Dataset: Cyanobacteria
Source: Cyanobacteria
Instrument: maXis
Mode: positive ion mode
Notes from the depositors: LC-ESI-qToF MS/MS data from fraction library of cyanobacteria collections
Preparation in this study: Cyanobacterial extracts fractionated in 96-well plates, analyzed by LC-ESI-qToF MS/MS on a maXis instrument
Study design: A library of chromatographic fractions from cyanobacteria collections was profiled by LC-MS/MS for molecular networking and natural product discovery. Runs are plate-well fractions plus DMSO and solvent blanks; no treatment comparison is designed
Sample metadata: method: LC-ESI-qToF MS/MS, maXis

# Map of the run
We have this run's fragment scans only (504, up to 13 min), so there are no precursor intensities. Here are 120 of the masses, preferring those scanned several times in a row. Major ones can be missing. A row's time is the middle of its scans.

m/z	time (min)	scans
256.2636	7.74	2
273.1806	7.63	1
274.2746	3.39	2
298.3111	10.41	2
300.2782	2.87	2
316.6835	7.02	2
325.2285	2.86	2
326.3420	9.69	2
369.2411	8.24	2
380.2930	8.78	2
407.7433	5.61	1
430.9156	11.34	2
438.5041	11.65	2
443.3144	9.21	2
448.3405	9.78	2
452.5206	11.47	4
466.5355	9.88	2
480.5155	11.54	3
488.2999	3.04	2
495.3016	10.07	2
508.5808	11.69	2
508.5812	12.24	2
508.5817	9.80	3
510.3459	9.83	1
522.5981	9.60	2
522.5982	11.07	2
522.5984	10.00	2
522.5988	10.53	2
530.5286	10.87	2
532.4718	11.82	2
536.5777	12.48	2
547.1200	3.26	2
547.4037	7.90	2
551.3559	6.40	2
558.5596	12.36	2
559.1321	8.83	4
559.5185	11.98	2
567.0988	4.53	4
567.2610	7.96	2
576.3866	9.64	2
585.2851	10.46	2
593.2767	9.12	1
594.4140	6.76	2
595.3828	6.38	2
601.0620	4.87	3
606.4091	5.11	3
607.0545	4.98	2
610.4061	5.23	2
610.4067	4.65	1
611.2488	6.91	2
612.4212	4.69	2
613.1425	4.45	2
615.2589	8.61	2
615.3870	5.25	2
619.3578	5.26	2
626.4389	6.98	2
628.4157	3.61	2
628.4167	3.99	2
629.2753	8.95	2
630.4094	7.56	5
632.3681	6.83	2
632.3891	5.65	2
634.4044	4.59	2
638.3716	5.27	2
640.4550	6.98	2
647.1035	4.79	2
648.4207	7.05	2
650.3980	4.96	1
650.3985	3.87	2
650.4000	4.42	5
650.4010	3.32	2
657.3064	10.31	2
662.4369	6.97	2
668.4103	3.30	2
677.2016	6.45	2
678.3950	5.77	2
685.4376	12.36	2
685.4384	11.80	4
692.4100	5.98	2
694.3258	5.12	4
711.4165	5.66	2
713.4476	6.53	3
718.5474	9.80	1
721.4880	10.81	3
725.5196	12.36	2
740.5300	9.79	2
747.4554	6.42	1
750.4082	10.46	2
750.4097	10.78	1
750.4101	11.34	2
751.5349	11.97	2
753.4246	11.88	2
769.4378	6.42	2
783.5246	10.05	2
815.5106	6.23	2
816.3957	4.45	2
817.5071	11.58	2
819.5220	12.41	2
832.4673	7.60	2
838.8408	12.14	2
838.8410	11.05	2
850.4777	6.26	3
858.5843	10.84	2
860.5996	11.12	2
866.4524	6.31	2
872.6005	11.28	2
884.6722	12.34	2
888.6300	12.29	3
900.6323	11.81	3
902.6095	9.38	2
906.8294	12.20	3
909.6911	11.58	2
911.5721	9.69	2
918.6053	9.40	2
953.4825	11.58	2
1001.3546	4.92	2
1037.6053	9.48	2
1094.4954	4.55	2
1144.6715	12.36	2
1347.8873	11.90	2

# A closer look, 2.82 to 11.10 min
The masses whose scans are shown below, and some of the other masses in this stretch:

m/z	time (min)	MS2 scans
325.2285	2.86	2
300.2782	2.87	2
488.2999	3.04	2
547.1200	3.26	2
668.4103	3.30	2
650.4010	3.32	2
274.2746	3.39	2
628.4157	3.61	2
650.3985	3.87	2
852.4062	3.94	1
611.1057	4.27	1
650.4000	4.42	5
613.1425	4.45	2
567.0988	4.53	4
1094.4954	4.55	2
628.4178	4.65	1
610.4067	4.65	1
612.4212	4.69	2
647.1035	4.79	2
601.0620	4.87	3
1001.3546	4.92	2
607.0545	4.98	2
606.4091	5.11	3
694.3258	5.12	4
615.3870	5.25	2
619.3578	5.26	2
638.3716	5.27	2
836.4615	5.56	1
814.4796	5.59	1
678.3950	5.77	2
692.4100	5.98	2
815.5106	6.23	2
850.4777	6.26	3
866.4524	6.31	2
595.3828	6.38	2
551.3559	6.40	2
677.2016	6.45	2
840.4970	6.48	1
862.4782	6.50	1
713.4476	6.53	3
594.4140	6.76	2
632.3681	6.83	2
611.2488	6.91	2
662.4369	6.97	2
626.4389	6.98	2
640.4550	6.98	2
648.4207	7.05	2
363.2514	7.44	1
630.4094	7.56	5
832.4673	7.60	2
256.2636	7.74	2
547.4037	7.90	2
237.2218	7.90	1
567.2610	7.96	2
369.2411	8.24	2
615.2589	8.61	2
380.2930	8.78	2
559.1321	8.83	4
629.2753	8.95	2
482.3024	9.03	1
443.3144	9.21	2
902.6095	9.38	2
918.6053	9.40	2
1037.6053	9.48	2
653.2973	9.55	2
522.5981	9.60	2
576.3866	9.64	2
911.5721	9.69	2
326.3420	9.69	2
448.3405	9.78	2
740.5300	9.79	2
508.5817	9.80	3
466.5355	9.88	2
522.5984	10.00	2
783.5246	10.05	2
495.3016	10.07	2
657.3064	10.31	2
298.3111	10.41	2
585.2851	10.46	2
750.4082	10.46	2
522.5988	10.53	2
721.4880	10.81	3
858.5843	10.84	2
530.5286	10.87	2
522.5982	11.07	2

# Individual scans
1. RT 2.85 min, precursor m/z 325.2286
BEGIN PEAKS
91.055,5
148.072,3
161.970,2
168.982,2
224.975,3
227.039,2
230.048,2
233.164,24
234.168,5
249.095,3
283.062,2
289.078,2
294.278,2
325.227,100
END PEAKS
[M]+ of C21H29N2O; best candidate, uncertain: Denatonium, CC[N+](CC)(CC(=O)Nc1c(C)cccc1C)Cc1ccccc1.
Peaks: 91.055 C7H7+; 233.164 C14H21N2O+; 325.227 C21H29N2O+ (precursor)
Candidates, with the chance of each: Denatonium, CC[N+](CC)(CC(=O)Nc1c(C)cccc1C)Cc1ccccc1 as [M]+: 58%; Denatonium, CC[N+](CC)(CC([O-])=Nc1c(C)cccc1C)Cc1ccccc1 as [M+H]+: 3%; not listed: 39%

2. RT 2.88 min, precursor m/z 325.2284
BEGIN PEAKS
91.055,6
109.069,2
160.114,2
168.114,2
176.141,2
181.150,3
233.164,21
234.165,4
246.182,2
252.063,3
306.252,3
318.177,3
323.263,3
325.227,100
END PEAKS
[M]+ of C21H29N2O; best candidate, uncertain: Denatonium, CC[N+](CC)(CC(=O)Nc1c(C)cccc1C)Cc1ccccc1.

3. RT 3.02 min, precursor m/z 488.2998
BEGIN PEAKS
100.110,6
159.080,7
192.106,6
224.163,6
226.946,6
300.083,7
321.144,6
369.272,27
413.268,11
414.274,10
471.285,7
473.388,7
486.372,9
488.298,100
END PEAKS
Tentative composition C26H43NNaO6+. A better scan would help confirm this.

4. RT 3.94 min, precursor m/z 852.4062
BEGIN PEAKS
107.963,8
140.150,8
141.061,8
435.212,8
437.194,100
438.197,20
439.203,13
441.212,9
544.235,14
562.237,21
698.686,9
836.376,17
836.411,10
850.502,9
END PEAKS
Tentative composition C48H60NaO12+. What was isolated is the M+1 isotope of that ion.

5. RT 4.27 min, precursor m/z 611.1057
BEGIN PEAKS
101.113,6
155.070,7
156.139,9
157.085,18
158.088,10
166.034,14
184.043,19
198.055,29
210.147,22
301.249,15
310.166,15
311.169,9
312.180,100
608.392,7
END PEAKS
Tentative composition C24H33Cl2N2O8S2+.
Peaks: 155.070 C8H11O3+; 156.139 C9H18NO+; 157.085 C8H13O3+; 198.055 C12H8NO2+; 210.147 C12H20NO2+
Candidates for C24H32Cl2N2O8S2 [M+H]+, with the chance of each: Dolabellin, COC(=O)c1csc(C(OC(=O)C(C)C(CCCC(C)(Cl)Cl)OC(=O)c2csc(C(O)CO)n2)C(C)C)n1: 38%; not listed: 62%

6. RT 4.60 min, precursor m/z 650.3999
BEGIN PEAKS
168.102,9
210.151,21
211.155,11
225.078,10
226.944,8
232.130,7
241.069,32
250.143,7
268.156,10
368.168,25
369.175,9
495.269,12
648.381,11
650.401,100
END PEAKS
Tentative composition C32H57N3NaO9+. This ion alone may not settle the call.
Peaks: 168.102 C9H14NO2+; 210.151 C12H20NO2+; 268.156 C14H22NO4+; 650.401 C32H57N3NaO9+ (precursor)

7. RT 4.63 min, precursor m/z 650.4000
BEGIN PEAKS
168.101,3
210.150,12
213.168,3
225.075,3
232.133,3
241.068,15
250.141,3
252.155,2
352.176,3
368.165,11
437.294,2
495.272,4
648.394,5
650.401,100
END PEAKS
Tentative composition C32H57N3NaO9+. This ion alone may not settle the call.
Peaks: 210.150 C12H20NO2+

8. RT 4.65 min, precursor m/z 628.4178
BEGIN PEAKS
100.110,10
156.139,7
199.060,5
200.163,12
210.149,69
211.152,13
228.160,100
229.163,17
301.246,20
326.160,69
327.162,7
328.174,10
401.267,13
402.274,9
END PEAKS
Tentative composition C32H58N3O9+.
Peaks: 100.110 C6H14N+; 156.139 C9H18NO+; 199.060 C9H11O5+; 200.163 C11H22NO2+; 210.149 C12H20NO2+; 228.160 C12H22NO3+; 301.246 C16H33N2O3+; 326.160 C16H24NO6+; 401.267 C20H37N2O6+

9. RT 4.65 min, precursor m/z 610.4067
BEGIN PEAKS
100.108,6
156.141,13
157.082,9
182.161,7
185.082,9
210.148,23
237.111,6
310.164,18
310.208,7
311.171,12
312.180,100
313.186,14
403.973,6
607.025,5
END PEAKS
Tentative composition C32H56N3O8+. This ion alone may not settle the call.
Peaks: 185.082 C9H13O4+; 210.148 C12H20NO2+; 237.111 C13H17O4+; 311.171 C13H27O8+; 312.180 C16H26NO5+

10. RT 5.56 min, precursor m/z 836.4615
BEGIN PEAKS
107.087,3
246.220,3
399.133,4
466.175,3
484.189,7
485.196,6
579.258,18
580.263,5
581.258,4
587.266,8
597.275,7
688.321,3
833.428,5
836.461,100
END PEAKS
Tentative composition C43H67N5NaO8S+. This ion alone may not settle the call.
Peaks: 107.087 C8H11+; 688.321 C38H51NNaO7S+; 836.461 C43H67N5NaO8S+ (precursor)

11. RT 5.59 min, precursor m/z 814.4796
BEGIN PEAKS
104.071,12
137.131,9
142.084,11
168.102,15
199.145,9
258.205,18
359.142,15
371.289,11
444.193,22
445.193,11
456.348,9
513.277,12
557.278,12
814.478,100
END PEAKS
Tentative composition C43H68N5O8S+.
Peaks: 104.071 C4H10NO2+; 137.131 C10H17+; 168.102 C9H14NO2+; 199.145 C10H19N2O2+; 258.205 C14H28NO3+; 371.289 C20H39N2O4+; 557.278 C29H41N4O5S+; 814.478 C43H68N5O8S+ (precursor)
Candidates for C43H67N5O8S [M+H]+, with the chance of each: Apratoxin G, COc1ccc(CC2NC(=O)C(C)=CC3CSC(=N3)C(C)C(O)CC(C)CC(C(C)(C)C)OC(=O)C(C)N(C)C(=O)C(C(C)C)N(C)C(=O)C(C)N(C)C2=O)cc1: 38%; CCC(C)C1NC(=O)C(C)N(C)C(=O)C(Cc2ccc(OC)cc2)NC(=O)C(C)=CC2CSC(=N2)C(C)C(O)CC(C)CC(C(C)(C)C)OC(=O)C(C)N(C)C1=O: 13%; not listed: 49%

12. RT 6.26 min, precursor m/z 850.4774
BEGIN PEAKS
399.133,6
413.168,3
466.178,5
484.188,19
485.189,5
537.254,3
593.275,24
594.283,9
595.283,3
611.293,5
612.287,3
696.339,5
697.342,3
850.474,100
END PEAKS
Tentative composition C44H69N5NaO8S+. This ion alone may not settle the call.
Peaks: 697.342 C36H54N2NaO8S+; 850.474 C44H69N5NaO8S+ (precursor)

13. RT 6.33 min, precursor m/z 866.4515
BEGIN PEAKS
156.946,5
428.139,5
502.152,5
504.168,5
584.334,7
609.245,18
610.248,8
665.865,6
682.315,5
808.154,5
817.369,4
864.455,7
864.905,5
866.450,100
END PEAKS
Tentative composition C44H69KN5O8S+. This ion alone may not settle the call.
Peaks: 156.946 C2H2KN2O2S+; 866.450 C44H69KN5O8S+ (precursor)

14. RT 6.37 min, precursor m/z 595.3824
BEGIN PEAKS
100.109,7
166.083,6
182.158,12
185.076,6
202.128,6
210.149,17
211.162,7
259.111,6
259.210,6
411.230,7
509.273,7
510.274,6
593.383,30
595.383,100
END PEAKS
Tentative composition C31H56NaO9+. This ion alone may not settle the call.

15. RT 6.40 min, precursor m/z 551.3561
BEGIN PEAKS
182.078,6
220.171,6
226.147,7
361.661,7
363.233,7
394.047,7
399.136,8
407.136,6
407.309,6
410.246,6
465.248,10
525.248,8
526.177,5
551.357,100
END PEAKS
Ion formula C29H52NaO8+; adduct and structure open. This ion alone may not settle the call.

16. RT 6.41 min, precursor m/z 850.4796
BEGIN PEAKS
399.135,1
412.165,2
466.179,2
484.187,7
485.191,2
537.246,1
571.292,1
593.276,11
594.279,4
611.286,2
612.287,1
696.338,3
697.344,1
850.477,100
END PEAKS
Likely formula C44H69N5O8S ([M+Na]+, ion C44H69N5NaO8S+). This ion alone may not settle the call.

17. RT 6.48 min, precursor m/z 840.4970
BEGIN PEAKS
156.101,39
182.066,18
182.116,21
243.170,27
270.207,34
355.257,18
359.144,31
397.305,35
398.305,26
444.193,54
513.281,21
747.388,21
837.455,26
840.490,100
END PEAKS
Tentatively Apratoxin A, CCC(C)C1C(=O)N2CCCC2C(=O)OC(C(C)(C)C)CC(C)CC(O)C(C)C2=NC(C=C(C)C(=O)NC(Cc3ccc(OC)cc3)C(=O)N(C)C(C)C(=O)N1C)CS2 or a related isomer (C45H69N5O8S, [M+H]+). Likely class: Peptidomimetics.
Peaks: 156.101 C8H14NO2+; 243.170 C12H23N2O3+; 270.207 C15H28NO3+; 840.490 C45H70N5O8S+ (precursor)

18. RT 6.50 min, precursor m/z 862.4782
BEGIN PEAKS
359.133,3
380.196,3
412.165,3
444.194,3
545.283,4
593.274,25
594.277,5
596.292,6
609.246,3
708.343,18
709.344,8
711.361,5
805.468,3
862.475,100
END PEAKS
Comes out with scan 17, and together they fit one molecule, C45H69N5O8S, as [M+H]+ there and [M+Na]+ here. Likely Apratoxin A, CCC(C)C1C(=O)N2CCCC2C(=O)OC(C(C)(C)C)CC(C)CC(O)C(C)C2=NC(C=C(C)C(=O)NC(Cc3ccc(OC)cc3)C(=O)N(C)C(C)C(=O)N1C)CS2 or a close isomer (C45H69N5O8S, [M+Na]+).

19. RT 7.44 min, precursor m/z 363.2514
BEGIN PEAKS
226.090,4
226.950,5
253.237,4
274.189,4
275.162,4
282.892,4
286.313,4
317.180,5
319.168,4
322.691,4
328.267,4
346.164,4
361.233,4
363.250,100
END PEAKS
Tentative composition C22H35O4+. This ion alone may not settle the call.

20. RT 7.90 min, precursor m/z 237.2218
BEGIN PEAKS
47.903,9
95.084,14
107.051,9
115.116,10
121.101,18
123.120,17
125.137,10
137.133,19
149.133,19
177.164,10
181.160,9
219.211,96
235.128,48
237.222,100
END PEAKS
Ion formula C16H29O+; adduct and structure open.
Peaks: 95.084 C7H11+; 121.101 C9H13+; 137.133 C10H17+; 149.133 C11H17+; 177.164 C13H21+; 181.160 C12H21O+; 219.211 C16H27+; 237.222 C16H29O+ (precursor)
Candidates for C16H28O [M+H]+, with the chance of each: Isobornyl cyclohexanol, CC1C2CC(CC2C2CCCC(O)C2)C1(C)C: 14%; not listed: 86%

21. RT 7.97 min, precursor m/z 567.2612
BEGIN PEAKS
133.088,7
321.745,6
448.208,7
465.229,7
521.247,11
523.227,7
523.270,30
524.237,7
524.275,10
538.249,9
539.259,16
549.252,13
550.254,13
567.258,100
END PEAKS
Likely formula C33H34N4O5 ([M+H]+, ion C33H35N4O5+). Likely class: Tetrapyrroles and derivatives. A better scan would help confirm this.
Peaks: 448.208 C27H30NO5+; 465.229 C29H29N4O2+; 523.227 C32H31N2O5+; 523.270 C32H35N4O3+; 549.252 C33H33N4O4+; 567.258 C33H35N4O5+ (precursor)

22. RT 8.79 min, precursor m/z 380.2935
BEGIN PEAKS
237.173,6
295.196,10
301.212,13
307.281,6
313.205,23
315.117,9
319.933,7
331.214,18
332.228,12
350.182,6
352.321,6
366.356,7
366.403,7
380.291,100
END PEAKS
Tentative composition C24H39NNaO+. This ion alone may not settle the call.

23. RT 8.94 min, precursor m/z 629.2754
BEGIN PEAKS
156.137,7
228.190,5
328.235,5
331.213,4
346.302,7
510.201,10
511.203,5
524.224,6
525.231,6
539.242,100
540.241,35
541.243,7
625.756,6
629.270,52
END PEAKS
Likely formula C36H38N4O5 ([M+Na]+, ion C36H38N4NaO5+).
Peaks: 156.137 C9H18NO+; 629.270 C36H38N4NaO5+ (precursor)

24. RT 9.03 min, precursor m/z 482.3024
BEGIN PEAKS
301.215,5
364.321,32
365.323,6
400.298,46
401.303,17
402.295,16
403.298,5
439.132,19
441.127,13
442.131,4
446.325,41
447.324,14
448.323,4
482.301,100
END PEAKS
Tentative composition C25H46ClNNaO4+. A better scan would help confirm this.
Peaks: 301.215 C18H30NaO2+; 402.295 C23H41NNaO3+; 446.325 C25H45NNaO4+; 482.301 C25H46ClNNaO4+ (precursor)
Candidates for C25H46ClNO4 [M+Na]+, with the chance of each: CCCCCCCCC(Cl)CCCCC=CCCC(=O)N(C)C(COC)COC(C)=O (in silico): 10%; not listed: 90%

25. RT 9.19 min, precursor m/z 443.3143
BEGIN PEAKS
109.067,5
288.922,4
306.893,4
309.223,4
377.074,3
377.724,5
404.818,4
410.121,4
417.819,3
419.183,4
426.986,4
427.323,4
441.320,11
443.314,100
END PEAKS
Tentative composition C26H44NaO4+. This ion alone may not settle the call.

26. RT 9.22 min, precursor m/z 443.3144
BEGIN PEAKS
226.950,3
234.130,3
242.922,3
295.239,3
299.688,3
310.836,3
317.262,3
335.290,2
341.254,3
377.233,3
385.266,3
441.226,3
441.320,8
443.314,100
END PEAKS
Tentative composition C26H44NaO4+. This ion alone may not settle the call.

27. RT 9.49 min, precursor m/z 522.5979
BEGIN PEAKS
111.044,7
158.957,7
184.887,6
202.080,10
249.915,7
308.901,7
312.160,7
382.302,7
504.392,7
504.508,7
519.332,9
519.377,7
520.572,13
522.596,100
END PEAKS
Tentative composition C36H76N+. A better scan would help confirm this.

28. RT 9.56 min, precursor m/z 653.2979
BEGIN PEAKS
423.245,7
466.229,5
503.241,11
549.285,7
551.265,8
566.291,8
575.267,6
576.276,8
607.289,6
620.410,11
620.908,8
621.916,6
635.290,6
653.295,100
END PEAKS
Tentative composition C37H41N4O7+. A better scan would help confirm this.
Peaks: 551.265 C33H35N4O4+; 575.267 C35H35N4O4+; 607.289 C36H39N4O5+; 635.290 C37H39N4O6+; 653.295 C37H41N4O7+ (precursor)

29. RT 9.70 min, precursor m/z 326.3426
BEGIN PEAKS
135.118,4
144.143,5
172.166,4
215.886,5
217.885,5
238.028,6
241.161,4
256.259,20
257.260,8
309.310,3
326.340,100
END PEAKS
Tentative composition C21H44NO+.

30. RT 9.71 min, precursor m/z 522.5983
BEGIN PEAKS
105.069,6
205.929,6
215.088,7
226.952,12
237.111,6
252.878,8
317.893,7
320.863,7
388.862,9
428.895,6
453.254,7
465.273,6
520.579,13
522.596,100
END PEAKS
Tentative composition C36H76N+. A better scan would help confirm this.

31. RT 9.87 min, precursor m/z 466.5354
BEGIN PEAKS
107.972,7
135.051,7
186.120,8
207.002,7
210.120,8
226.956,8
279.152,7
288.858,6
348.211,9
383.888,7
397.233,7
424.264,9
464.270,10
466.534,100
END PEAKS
Tentative composition C32H68N+. A better scan would help confirm this.

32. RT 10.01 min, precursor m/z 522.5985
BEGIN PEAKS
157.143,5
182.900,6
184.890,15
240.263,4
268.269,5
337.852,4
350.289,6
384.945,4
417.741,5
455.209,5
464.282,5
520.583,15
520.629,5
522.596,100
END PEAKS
Tentative composition C36H76N+. A better scan would help confirm this.

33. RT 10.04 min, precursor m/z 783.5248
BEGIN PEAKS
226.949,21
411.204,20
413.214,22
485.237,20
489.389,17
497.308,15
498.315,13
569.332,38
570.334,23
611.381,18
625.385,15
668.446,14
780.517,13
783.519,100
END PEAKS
Tentative composition C43H75O12+. This ion alone may not settle the call.
Peaks: 411.204 C21H31O8+; 485.237 C24H37O10+; 489.389 C31H53O4+; 497.308 C27H45O8+; 569.332 C30H49O10+; 611.381 C33H55O10+; 783.519 C43H75O12+ (precursor)

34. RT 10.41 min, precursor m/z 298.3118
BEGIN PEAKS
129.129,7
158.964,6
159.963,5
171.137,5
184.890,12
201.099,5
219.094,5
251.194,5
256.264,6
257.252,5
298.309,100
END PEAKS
Tentative composition C19H40NO+. A better scan would help confirm this.

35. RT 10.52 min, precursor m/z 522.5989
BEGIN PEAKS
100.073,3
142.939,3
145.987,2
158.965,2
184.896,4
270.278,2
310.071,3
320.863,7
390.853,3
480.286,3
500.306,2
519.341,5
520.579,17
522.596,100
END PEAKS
Tentative composition C36H76N+.

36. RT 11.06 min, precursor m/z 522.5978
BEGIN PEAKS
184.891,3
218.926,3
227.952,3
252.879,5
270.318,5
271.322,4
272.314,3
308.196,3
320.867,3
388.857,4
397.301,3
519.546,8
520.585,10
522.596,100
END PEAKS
Tentative composition C36H76N+.

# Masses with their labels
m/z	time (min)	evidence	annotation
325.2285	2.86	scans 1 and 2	tentatively Denatonium, C21H29N2O [M]+, usually a lab contaminant
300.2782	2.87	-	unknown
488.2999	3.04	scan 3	tentatively C26H43NNaO6+
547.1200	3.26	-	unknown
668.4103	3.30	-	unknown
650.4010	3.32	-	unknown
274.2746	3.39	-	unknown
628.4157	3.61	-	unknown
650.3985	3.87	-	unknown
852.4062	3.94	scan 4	perhaps an isotope peak of C48H60NaO12+
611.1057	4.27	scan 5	tentatively C24H33Cl2N2O8S2+
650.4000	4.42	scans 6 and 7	tentatively C32H57N3NaO9+
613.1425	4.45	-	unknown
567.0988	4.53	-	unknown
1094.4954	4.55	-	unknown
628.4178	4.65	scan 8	tentatively C32H58N3O9+
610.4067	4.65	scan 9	tentatively C32H56N3O8+
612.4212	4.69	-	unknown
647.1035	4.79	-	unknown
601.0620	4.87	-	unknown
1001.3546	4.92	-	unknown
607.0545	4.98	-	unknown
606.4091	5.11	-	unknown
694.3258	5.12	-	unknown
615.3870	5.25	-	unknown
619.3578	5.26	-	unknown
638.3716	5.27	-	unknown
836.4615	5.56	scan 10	tentatively C43H67N5NaO8S+
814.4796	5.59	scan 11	tentatively C43H68N5O8S+
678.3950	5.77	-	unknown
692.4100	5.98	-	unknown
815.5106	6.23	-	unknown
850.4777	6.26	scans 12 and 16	probably C44H69N5O8S [M+Na]+
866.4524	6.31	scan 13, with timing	probably [M+K]+ of the molecule that gives 850.4777 (C44H69N5O8S)
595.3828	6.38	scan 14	tentatively C31H56NaO9+
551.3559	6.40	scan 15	probably C29H52NaO8+
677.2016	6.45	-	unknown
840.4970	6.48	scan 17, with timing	probably [M+H]+ of the molecule that gives 862.4782 (likely Apratoxin A or an isomer)
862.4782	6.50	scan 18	likely Apratoxin A or an isomer, C45H69N5O8S [M+Na]+
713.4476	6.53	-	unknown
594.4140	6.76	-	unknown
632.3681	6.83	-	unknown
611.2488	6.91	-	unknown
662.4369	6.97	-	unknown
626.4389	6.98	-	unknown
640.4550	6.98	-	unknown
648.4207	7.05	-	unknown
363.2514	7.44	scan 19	tentatively C22H35O4+
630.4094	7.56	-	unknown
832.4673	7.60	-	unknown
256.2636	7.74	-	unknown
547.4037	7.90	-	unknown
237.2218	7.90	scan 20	C16H29O+
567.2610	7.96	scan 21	probably C33H34N4O5 [M+H]+
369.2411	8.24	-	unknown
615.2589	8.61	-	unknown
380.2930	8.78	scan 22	tentatively C24H39NNaO+
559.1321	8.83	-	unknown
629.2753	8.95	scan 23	probably C36H38N4O5 [M+Na]+
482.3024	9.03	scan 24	tentatively C25H46ClNNaO4+
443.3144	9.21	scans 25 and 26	tentatively C26H44NaO4+
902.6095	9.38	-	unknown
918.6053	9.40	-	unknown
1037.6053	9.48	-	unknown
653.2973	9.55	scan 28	tentatively C37H41N4O7+
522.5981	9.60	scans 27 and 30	tentatively C36H76N+
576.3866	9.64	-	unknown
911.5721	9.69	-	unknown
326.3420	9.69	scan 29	tentatively C21H44NO+
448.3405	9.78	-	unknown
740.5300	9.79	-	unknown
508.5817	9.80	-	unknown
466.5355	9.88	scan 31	tentatively C32H68N+
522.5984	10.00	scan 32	tentatively C36H76N+
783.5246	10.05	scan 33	tentatively C43H75O12+
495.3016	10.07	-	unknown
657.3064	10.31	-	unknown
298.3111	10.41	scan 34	tentatively C19H40NO+
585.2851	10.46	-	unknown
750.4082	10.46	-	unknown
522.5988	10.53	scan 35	tentatively C36H76N+
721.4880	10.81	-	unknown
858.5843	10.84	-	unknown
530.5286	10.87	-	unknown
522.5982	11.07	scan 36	tentatively C36H76N+

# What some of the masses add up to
- At 6.26 min, 2 masses probably come from one molecule, C44H69N5O8S: 850.4777 [M+Na]+ and 866.4524 [M+K]+.
- At 6.50 min, 2 masses probably come from one molecule, likely Apratoxin A or an isomer (C45H69N5O8S): 862.4782 [M+Na]+ and 840.4970 [M+H]+.